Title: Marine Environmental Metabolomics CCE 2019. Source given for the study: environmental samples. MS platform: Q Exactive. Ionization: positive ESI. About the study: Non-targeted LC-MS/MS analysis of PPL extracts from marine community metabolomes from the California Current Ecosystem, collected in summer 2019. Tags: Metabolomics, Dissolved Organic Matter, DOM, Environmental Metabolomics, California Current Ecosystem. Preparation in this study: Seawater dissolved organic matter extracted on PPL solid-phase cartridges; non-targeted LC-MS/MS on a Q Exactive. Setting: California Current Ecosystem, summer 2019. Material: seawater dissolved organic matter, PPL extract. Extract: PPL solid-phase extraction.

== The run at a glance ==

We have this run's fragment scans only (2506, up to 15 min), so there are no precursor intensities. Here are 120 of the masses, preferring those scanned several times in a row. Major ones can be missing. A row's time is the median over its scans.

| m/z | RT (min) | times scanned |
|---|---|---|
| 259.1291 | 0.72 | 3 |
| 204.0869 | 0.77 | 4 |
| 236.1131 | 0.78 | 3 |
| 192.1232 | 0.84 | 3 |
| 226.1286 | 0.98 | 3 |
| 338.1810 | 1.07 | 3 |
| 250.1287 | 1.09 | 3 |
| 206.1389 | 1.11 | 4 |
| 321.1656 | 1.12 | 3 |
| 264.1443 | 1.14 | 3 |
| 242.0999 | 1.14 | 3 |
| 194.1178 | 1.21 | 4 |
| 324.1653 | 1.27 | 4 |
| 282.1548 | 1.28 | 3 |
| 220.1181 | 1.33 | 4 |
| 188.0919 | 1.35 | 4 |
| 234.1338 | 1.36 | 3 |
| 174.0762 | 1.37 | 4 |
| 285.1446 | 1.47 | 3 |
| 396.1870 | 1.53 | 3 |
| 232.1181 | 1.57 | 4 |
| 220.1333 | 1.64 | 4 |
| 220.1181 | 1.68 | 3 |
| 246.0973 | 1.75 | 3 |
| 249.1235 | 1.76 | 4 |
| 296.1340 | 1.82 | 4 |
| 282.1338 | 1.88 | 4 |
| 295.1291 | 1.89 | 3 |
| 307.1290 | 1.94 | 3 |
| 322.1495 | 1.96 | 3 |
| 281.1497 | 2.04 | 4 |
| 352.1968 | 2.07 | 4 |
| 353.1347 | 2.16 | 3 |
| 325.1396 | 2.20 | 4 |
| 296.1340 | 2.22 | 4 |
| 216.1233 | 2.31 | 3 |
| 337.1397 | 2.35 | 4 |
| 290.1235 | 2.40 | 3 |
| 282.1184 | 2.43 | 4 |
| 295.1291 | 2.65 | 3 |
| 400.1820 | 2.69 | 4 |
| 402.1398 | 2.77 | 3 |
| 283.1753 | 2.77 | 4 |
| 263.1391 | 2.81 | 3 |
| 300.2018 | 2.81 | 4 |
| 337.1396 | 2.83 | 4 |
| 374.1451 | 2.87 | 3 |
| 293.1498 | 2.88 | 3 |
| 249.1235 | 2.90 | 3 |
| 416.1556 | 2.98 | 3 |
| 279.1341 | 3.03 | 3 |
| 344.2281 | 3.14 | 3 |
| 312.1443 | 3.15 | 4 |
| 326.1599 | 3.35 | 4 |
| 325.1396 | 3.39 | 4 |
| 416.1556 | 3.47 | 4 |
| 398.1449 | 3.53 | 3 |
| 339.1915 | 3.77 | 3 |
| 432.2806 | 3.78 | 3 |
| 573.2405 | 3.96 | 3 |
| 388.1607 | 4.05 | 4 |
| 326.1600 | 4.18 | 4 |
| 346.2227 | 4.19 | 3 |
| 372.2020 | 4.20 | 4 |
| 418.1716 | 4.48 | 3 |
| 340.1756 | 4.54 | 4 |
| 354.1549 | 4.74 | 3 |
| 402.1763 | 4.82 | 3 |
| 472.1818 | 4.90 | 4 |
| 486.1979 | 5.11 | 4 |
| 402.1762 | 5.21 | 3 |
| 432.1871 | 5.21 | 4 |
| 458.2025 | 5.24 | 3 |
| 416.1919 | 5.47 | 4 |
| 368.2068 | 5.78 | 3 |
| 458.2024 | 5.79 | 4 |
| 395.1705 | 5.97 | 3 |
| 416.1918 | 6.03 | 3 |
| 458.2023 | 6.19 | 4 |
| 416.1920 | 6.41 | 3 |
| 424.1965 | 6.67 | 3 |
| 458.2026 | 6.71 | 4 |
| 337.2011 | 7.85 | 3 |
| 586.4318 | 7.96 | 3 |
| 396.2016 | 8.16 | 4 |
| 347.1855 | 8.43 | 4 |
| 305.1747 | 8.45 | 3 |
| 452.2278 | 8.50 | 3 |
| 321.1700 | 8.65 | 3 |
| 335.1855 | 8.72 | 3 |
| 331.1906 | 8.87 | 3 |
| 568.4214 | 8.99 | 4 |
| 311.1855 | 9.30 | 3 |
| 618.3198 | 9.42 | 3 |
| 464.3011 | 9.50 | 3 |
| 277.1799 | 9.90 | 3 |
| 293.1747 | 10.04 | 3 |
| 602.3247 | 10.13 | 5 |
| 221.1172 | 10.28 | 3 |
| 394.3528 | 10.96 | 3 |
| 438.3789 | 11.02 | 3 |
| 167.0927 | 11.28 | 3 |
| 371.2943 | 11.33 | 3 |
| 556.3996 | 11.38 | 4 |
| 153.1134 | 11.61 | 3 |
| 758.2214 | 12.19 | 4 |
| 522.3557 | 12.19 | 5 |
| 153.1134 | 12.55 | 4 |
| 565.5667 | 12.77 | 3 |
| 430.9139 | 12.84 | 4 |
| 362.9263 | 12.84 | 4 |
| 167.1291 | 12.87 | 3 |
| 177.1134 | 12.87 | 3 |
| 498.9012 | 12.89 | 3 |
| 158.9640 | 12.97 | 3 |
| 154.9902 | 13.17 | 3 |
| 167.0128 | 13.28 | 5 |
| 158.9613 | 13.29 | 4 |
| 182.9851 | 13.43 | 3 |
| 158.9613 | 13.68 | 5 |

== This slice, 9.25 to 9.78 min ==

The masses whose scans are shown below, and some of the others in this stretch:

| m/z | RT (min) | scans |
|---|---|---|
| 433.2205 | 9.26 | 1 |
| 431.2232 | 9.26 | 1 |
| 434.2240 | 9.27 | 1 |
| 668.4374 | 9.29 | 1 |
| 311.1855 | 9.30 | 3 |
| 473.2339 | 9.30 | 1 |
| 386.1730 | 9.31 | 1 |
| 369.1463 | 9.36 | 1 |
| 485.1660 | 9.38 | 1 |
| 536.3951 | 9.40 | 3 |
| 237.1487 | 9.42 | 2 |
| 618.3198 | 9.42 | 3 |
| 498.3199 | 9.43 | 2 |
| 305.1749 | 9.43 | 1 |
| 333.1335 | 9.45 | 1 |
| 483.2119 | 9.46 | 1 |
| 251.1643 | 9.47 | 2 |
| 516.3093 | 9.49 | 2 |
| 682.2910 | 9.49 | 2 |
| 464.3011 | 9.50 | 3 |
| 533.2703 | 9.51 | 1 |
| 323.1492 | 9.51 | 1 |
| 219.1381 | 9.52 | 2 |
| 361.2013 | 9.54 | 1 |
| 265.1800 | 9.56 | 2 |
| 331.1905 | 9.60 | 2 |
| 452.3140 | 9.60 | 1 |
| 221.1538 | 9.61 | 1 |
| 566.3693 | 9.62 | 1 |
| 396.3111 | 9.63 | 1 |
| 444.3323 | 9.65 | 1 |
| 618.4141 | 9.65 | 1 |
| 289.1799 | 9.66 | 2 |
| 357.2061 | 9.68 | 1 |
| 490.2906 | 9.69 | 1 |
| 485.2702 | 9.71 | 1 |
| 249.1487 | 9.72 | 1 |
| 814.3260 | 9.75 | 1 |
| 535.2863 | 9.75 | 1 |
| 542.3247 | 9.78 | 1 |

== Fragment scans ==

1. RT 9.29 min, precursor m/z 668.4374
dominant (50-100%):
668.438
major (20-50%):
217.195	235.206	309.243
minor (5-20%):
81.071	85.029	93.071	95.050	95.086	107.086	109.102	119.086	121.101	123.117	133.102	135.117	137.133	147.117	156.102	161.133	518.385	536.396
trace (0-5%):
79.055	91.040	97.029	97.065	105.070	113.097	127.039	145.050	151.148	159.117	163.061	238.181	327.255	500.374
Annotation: Ion formula C36H62NO10+; adduct and structure open.
Peaks:
79.055 C6H7+
81.071 C6H9+
85.029 C4H5O2+
91.040 C3H7O3+
93.071 C7H9+
95.050 C6H7O+
95.086 C7H11+
97.029 C5H5O2+
97.065 C6H9O+
105.070 C8H9+
107.086 C8H11+
109.102 C8H13+
113.097 C7H13O+
119.086 C9H11+
121.101 C9H13+
123.117 C9H15+
127.039 C6H7O3+
135.117 C10H15+
137.133 C10H17+
145.050 C6H9O4+
147.117 C11H15+
151.148 C11H19+
156.102 C8H14NO2+
159.117 C12H15+
161.133 C12H17+
163.061 C6H11O5+
217.195 C16H25+
235.206 C16H27O+
238.181 C14H24NO2+
309.243 C19H33O3+
327.255 C19H35O4+
500.374 C31H50NO4+
518.385 C31H52NO5+
536.396 C31H54NO6+
668.438 C36H62NO10+ (precursor)

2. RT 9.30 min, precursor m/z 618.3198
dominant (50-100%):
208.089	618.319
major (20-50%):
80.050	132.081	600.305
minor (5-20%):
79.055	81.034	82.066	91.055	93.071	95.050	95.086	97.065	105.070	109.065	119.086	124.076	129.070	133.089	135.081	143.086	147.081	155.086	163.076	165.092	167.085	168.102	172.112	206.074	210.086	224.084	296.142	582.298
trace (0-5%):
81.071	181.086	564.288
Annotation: By mass alone: 168.102 C9H14NO2+, 165.092 C10H13O2+, 155.086 C12H11+, 143.086 C11H11+, 135.081 C9H11O+, 132.081 C9H10N+, 129.070 C10H9+, 124.076 C7H10NO+, 119.086 C9H11+, 109.065 C7H9O+, 105.070 C8H9+, 97.065 C6H9O+, 95.086 C7H11+, 95.050 C6H7O+, 93.071 C7H9+, 91.055 C7H7+, 82.066 C5H8N+, 81.034 C5H5O+, 80.050 C5H6N+. No formula scored well. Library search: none.

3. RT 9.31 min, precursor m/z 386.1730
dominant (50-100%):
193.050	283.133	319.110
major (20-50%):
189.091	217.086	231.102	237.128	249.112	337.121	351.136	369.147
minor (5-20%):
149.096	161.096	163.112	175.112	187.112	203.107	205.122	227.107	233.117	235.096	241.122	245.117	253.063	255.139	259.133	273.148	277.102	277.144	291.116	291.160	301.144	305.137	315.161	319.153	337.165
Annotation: Likely calcium adduct ion: CaC16H30N2O6+.

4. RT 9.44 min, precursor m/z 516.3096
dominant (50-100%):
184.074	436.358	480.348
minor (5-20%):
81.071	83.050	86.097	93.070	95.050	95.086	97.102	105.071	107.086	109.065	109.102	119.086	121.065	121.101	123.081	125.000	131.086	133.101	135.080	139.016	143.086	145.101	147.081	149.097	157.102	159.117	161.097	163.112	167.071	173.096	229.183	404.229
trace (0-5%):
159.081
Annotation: Ion formula C26H47NO7P+; adduct and structure open. Much of the strong signal is not assigned to this ion.

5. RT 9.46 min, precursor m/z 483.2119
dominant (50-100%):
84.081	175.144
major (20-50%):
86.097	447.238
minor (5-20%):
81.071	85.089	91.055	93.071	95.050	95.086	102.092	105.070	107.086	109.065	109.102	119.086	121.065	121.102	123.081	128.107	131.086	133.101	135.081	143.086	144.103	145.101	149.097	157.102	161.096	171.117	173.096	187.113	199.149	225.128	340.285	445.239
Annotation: By mass alone: 171.117 C13H15+, 157.102 C12H13+, 149.097 C10H13O+, 144.103 C7H14NO2+, 143.086 C11H11+, 135.081 C9H11O+, 131.086 C10H11+, 128.107 C7H14NO+, 123.081 C8H11O+, 121.102 C9H13+, 121.065 C8H9O+, 119.086 C9H11+, 109.102 C8H13+, 109.065 C7H9O+, 107.086 C8H11+, 105.070 C8H9+, 102.092 C5H12NO+, 95.086 C7H11+, 95.050 C6H7O+, 93.071 C7H9+, 91.055 C7H7+, 86.097 C5H12N+, 84.081 C5H10N+, 81.071 C6H9+. No formula scored well. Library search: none.

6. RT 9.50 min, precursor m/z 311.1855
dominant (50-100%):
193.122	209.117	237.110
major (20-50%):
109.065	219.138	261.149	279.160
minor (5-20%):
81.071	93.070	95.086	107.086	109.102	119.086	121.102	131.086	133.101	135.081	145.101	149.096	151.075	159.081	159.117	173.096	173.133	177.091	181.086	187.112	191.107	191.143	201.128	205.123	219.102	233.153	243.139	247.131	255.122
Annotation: C17H27O5+; most likely C17H26O5 as [M+H]+. No structure assigned.
Peaks:
81.071 C6H9+
93.070 C7H9+
95.086 C7H11+
107.086 C8H11+
109.065 C7H9O+
109.102 C8H13+
119.086 C9H11+
121.102 C9H13+
131.086 C10H11+
135.081 C9H11O+
149.096 C10H13O+
151.075 C9H11O2+
159.081 C11H11O+
159.117 C12H15+
173.133 C13H17+
177.091 C11H13O2+
181.086 C10H13O3+
191.107 C12H15O2+
191.143 C13H19O+
193.122 C12H17O2+
201.128 C14H17O+
205.123 C13H17O2+
209.117 C12H17O3+
219.138 C14H19O2+ loss of C3H8O3
243.139 C16H19O2+
261.149 C16H21O3+
279.160 C16H23O4+ loss of CH4O

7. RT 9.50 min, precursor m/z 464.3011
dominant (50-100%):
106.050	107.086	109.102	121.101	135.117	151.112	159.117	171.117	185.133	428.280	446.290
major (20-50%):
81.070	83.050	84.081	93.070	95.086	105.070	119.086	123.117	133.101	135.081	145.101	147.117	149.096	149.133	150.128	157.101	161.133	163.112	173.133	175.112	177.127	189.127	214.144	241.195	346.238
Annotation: C26H42NO6+; most likely C26H41NO6 as [M+H]+. No structure assigned.
Peaks:
81.070 C6H9+
83.050 C5H7O+
84.081 C5H10N+
93.070 C7H9+
95.086 C7H11+
105.070 C8H9+
106.050 C3H8NO3+
107.086 C8H11+
109.102 C8H13+
119.086 C9H11+
121.101 C9H13+
123.117 C9H15+
135.081 C9H11O+
135.117 C10H15+
147.117 C11H15+
149.096 C10H13O+
149.133 C11H17+
150.128 C10H16N+
151.112 C10H15O+
157.101 C12H13+
159.117 C12H15+
161.133 C12H17+
163.112 C11H15O+
171.117 C13H15+
173.133 C13H17+
175.112 C12H15O+
177.127 C12H17O+
185.133 C14H17+
189.127 C13H17O+
214.144 C11H20NO3+
241.195 C18H25+

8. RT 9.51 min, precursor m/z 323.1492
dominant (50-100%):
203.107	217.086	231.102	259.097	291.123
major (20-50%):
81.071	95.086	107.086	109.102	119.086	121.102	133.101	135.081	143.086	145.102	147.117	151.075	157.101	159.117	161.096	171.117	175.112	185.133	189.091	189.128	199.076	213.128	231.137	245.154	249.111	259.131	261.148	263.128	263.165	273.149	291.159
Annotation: C17H23O6+; most likely C17H22O6 as [M+H]+. No structure assigned.
Peaks:
81.071 C6H9+
95.086 C7H11+
107.086 C8H11+
109.102 C8H13+
119.086 C9H11+
121.102 C9H13+
135.081 C9H11O+
143.086 C11H11+
147.117 C11H15+
151.075 C9H11O2+
157.101 C12H13+
159.117 C12H15+
161.096 C11H13O+
171.117 C13H15+
175.112 C12H15O+
185.133 C14H17+
189.091 C12H13O2+
189.128 C13H17O+
203.107 C13H15O2+
213.128 C15H17O+
217.086 C13H13O3+
231.102 C14H15O3+ loss of C3H8O3
245.154 C16H21O2+ loss of CH2O4
259.097 C15H15O4+
263.128 C15H19O4+ loss of C2H4O2
291.123 C16H19O5+ loss of CH4O

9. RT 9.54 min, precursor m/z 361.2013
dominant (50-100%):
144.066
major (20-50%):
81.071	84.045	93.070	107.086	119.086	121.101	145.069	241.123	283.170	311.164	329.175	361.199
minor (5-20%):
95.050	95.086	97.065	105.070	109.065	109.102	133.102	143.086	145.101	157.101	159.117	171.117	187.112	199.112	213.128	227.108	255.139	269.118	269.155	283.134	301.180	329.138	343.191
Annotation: Ion formula probably C21H29O5+.
Peaks:
81.071 C6H9+
93.070 C7H9+
95.050 C6H7O+
95.086 C7H11+
97.065 C6H9O+
105.070 C8H9+
107.086 C8H11+
109.065 C7H9O+
109.102 C8H13+
119.086 C9H11+
121.101 C9H13+
143.086 C11H11+
157.101 C12H13+
159.117 C12H15+
171.117 C13H15+
187.112 C13H15O+
199.112 C14H15O+
213.128 C15H17O+
227.108 C15H15O2+
241.123 C16H17O2+
255.139 C17H19O2+
269.155 C18H21O2+ loss of C3H8O3
283.134 C18H19O3+
283.170 C19H23O2+ loss of C2H6O3
301.180 C19H25O3+ loss of C2H4O2
311.164 C20H23O3+
329.175 C20H25O4+ loss of CH4O
343.191 C21H27O4+ loss of H2O
361.199 C21H29O5+ (precursor)

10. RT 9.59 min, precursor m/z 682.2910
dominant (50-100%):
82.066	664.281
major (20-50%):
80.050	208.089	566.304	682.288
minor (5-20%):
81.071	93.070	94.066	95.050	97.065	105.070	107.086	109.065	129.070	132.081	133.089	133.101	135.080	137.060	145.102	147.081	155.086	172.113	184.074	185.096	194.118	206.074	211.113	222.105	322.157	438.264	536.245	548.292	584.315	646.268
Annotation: Neutral losses: H3PO4 to 584.315. By mass alone: 172.113 C12H14N+, 155.086 C12H11+, 147.081 C10H11O+, 137.060 C8H9O2+, 132.081 C9H10N+, 129.070 C10H9+, 109.065 C7H9O+, 107.086 C8H11+, 105.070 C8H9+, 97.065 C6H9O+, 95.050 C6H7O+, 94.066 C6H8N+, 93.070 C7H9+, 82.066 C5H8N+, 81.071 C6H9+, 80.050 C5H6N+. No formula scored well. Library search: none.

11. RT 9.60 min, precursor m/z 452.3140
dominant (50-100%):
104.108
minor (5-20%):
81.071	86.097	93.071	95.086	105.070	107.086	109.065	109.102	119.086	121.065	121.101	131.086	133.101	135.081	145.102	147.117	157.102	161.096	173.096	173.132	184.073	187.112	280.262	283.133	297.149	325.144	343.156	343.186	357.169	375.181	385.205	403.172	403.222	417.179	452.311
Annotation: Ion formula probably C22H47NO6P+. This spectrum alone may not be enough to confirm it.
Peaks:
81.071 C6H9+
86.097 C5H12N+
93.071 C7H9+
95.086 C7H11+
104.108 C5H14NO+
105.070 C8H9+
107.086 C8H11+
109.065 C7H9O+
109.102 C8H13+
119.086 C9H11+
121.065 C8H9O+
121.101 C9H13+
131.086 C10H11+
135.081 C9H11O+
147.117 C11H15+
157.102 C12H13+
161.096 C11H13O+
173.096 C12H13O+
173.132 C13H17+
184.073 C5H15NO4P+
187.112 C13H15O+
452.311 C22H47NO6P+ (precursor)

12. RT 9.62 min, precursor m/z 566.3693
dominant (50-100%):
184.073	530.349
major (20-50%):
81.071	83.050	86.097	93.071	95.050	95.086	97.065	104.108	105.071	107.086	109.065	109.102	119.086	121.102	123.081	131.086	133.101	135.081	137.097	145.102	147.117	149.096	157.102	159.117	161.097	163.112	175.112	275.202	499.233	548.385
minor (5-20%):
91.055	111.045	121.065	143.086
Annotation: Neutral losses: 2 H2O to 530.349. Tentative formulas, best first: C31H52NO8+, score 0.83. If C31H52NO8+: fragments: 530.349 C31H48NO6+, 275.202 C18H27O2+, 175.112 C12H15O+, 163.112 C11H15O+, 161.097 C11H13O+, 159.117 C12H15+, 157.102 C12H13+, 149.096 C10H13O+, 147.117 C11H15+, 143.086 C11H11+, 137.097 C9H13O+, 135.081 C9H11O+, 131.086 C10H11+, 123.081 C8H11O+, 121.102 C9H13+, 121.065 C8H9O+, 119.086 C9H11+, 111.045 C6H7O2+, 109.102 C8H13+, 109.065 C7H9O+, 107.086 C8H11+, 105.071 C8H9+, 97.065 C6H9O+, 95.086 C7H11+, 95.050 C6H7O+, 93.071 C7H9+, 91.055 C7H7+, 83.050 C5H7O+, 81.071 C6H9+. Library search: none.

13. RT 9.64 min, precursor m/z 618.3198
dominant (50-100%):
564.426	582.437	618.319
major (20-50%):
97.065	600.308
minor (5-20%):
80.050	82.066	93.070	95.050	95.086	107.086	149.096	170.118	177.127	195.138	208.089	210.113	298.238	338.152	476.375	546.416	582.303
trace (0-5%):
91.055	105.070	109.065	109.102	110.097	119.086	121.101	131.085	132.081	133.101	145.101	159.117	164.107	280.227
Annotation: By mass alone: 170.118 C9H16NO2+, 149.096 C10H13O+, 107.086 C8H11+, 97.065 C6H9O+, 95.086 C7H11+, 95.050 C6H7O+, 93.070 C7H9+, 82.066 C5H8N+, 80.050 C5H6N+. No formula scored well. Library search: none.

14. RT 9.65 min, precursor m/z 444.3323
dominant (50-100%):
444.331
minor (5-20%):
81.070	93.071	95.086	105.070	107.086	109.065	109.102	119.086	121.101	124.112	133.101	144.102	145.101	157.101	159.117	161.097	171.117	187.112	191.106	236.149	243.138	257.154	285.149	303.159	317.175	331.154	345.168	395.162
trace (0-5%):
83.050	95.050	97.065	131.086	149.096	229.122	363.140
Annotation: lyso-DGTS or lyso-DGTA betaine lipid; LDGTS 14:1; C24H45NO6; [M+H]+.
Peaks:
81.070 C6H9+
83.050 C5H7O+
93.071 C7H9+
95.050 C6H7O+
95.086 C7H11+
97.065 C6H9O+
105.070 C8H9+
107.086 C8H11+
109.065 C7H9O+
109.102 C8H13+
119.086 C9H11+
121.101 C9H13+
124.112 C8H14N+
131.086 C10H11+
144.102 C7H14NO2+
149.096 C10H13O+
157.101 C12H13+
159.117 C12H15+
161.097 C11H13O+
171.117 C13H15+
187.112 C13H15O+
191.106 C12H15O2+
229.122 C15H17O2+
236.149 C10H22NO5+
243.138 C16H19O2+
444.331 C24H46NO6+ (precursor)

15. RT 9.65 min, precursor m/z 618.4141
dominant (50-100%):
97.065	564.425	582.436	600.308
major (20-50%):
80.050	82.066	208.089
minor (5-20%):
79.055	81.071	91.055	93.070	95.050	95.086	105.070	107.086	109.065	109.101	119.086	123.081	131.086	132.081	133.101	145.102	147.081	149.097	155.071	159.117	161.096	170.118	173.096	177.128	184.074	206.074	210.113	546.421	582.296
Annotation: By mass alone: 170.118 C9H16NO2+, 155.071 C8H11O3+, 149.097 C10H13O+, 132.081 C9H10N+, 131.086 C10H11+, 123.081 C8H11O+, 119.086 C9H11+, 109.101 C8H13+, 109.065 C7H9O+, 107.086 C8H11+, 105.070 C8H9+, 97.065 C6H9O+, 95.086 C7H11+, 95.050 C6H7O+, 93.070 C7H9+, 91.055 C7H7+, 82.066 C5H8N+, 81.071 C6H9+, 80.050 C5H6N+, 79.055 C6H7+. No formula scored well. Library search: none.

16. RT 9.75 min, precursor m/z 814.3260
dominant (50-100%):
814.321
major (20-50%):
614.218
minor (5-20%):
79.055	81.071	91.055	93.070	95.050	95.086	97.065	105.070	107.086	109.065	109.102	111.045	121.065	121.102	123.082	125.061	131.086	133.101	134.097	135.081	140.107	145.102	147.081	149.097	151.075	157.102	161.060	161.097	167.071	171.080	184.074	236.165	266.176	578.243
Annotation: By mass alone: 167.071 C9H11O3+, 157.102 C12H13+, 149.097 C10H13O+, 140.107 C8H14NO+, 135.081 C9H11O+, 134.097 C9H12N+, 131.086 C10H11+, 125.061 C7H9O2+, 121.102 C9H13+, 121.065 C8H9O+, 111.045 C6H7O2+, 109.102 C8H13+, 109.065 C7H9O+, 107.086 C8H11+, 105.070 C8H9+, 97.065 C6H9O+, 95.086 C7H11+, 95.050 C6H7O+, 93.070 C7H9+, 79.055 C6H7+. No formula scored well. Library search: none.

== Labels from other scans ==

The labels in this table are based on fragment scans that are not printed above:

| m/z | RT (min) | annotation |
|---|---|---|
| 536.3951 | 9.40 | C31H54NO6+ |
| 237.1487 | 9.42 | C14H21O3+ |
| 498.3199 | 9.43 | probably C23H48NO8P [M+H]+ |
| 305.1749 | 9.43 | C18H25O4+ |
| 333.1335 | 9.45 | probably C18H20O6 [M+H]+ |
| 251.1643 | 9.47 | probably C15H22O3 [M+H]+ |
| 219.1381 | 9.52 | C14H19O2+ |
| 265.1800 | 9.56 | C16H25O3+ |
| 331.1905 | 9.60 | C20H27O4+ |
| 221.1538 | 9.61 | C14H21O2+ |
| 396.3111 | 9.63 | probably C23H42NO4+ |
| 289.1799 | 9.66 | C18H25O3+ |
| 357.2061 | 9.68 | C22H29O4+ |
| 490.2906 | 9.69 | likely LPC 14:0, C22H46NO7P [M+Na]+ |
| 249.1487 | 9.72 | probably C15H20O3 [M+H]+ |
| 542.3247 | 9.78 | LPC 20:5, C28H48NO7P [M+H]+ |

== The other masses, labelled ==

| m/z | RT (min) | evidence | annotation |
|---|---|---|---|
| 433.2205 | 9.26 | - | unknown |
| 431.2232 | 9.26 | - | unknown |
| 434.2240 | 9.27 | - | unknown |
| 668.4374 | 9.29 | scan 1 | C36H62NO10+ |
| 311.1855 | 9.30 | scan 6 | probably C17H26O5 [M+H]+ |
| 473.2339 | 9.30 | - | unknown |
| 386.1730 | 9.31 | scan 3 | probably a calcium adduct ion |
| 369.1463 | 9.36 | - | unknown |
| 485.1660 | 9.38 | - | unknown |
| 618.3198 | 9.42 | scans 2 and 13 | unknown |
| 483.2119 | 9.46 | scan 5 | unknown |
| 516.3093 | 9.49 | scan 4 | probably C26H47NO7P+ (the spectrum may be mixed) |
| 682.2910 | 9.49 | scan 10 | unknown |
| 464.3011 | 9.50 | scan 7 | probably C26H41NO6 [M+H]+ |
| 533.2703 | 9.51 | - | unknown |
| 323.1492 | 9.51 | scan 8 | probably C17H22O6 [M+H]+ |
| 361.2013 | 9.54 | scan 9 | tentatively C21H29O5+ |
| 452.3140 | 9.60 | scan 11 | tentatively C22H47NO6P+ |
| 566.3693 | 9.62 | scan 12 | unknown |
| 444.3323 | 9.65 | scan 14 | LDGTS 14:1, C24H45NO6 [M+H]+ |
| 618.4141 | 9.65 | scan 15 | unknown |
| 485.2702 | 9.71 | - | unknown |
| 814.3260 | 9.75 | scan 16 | unknown |
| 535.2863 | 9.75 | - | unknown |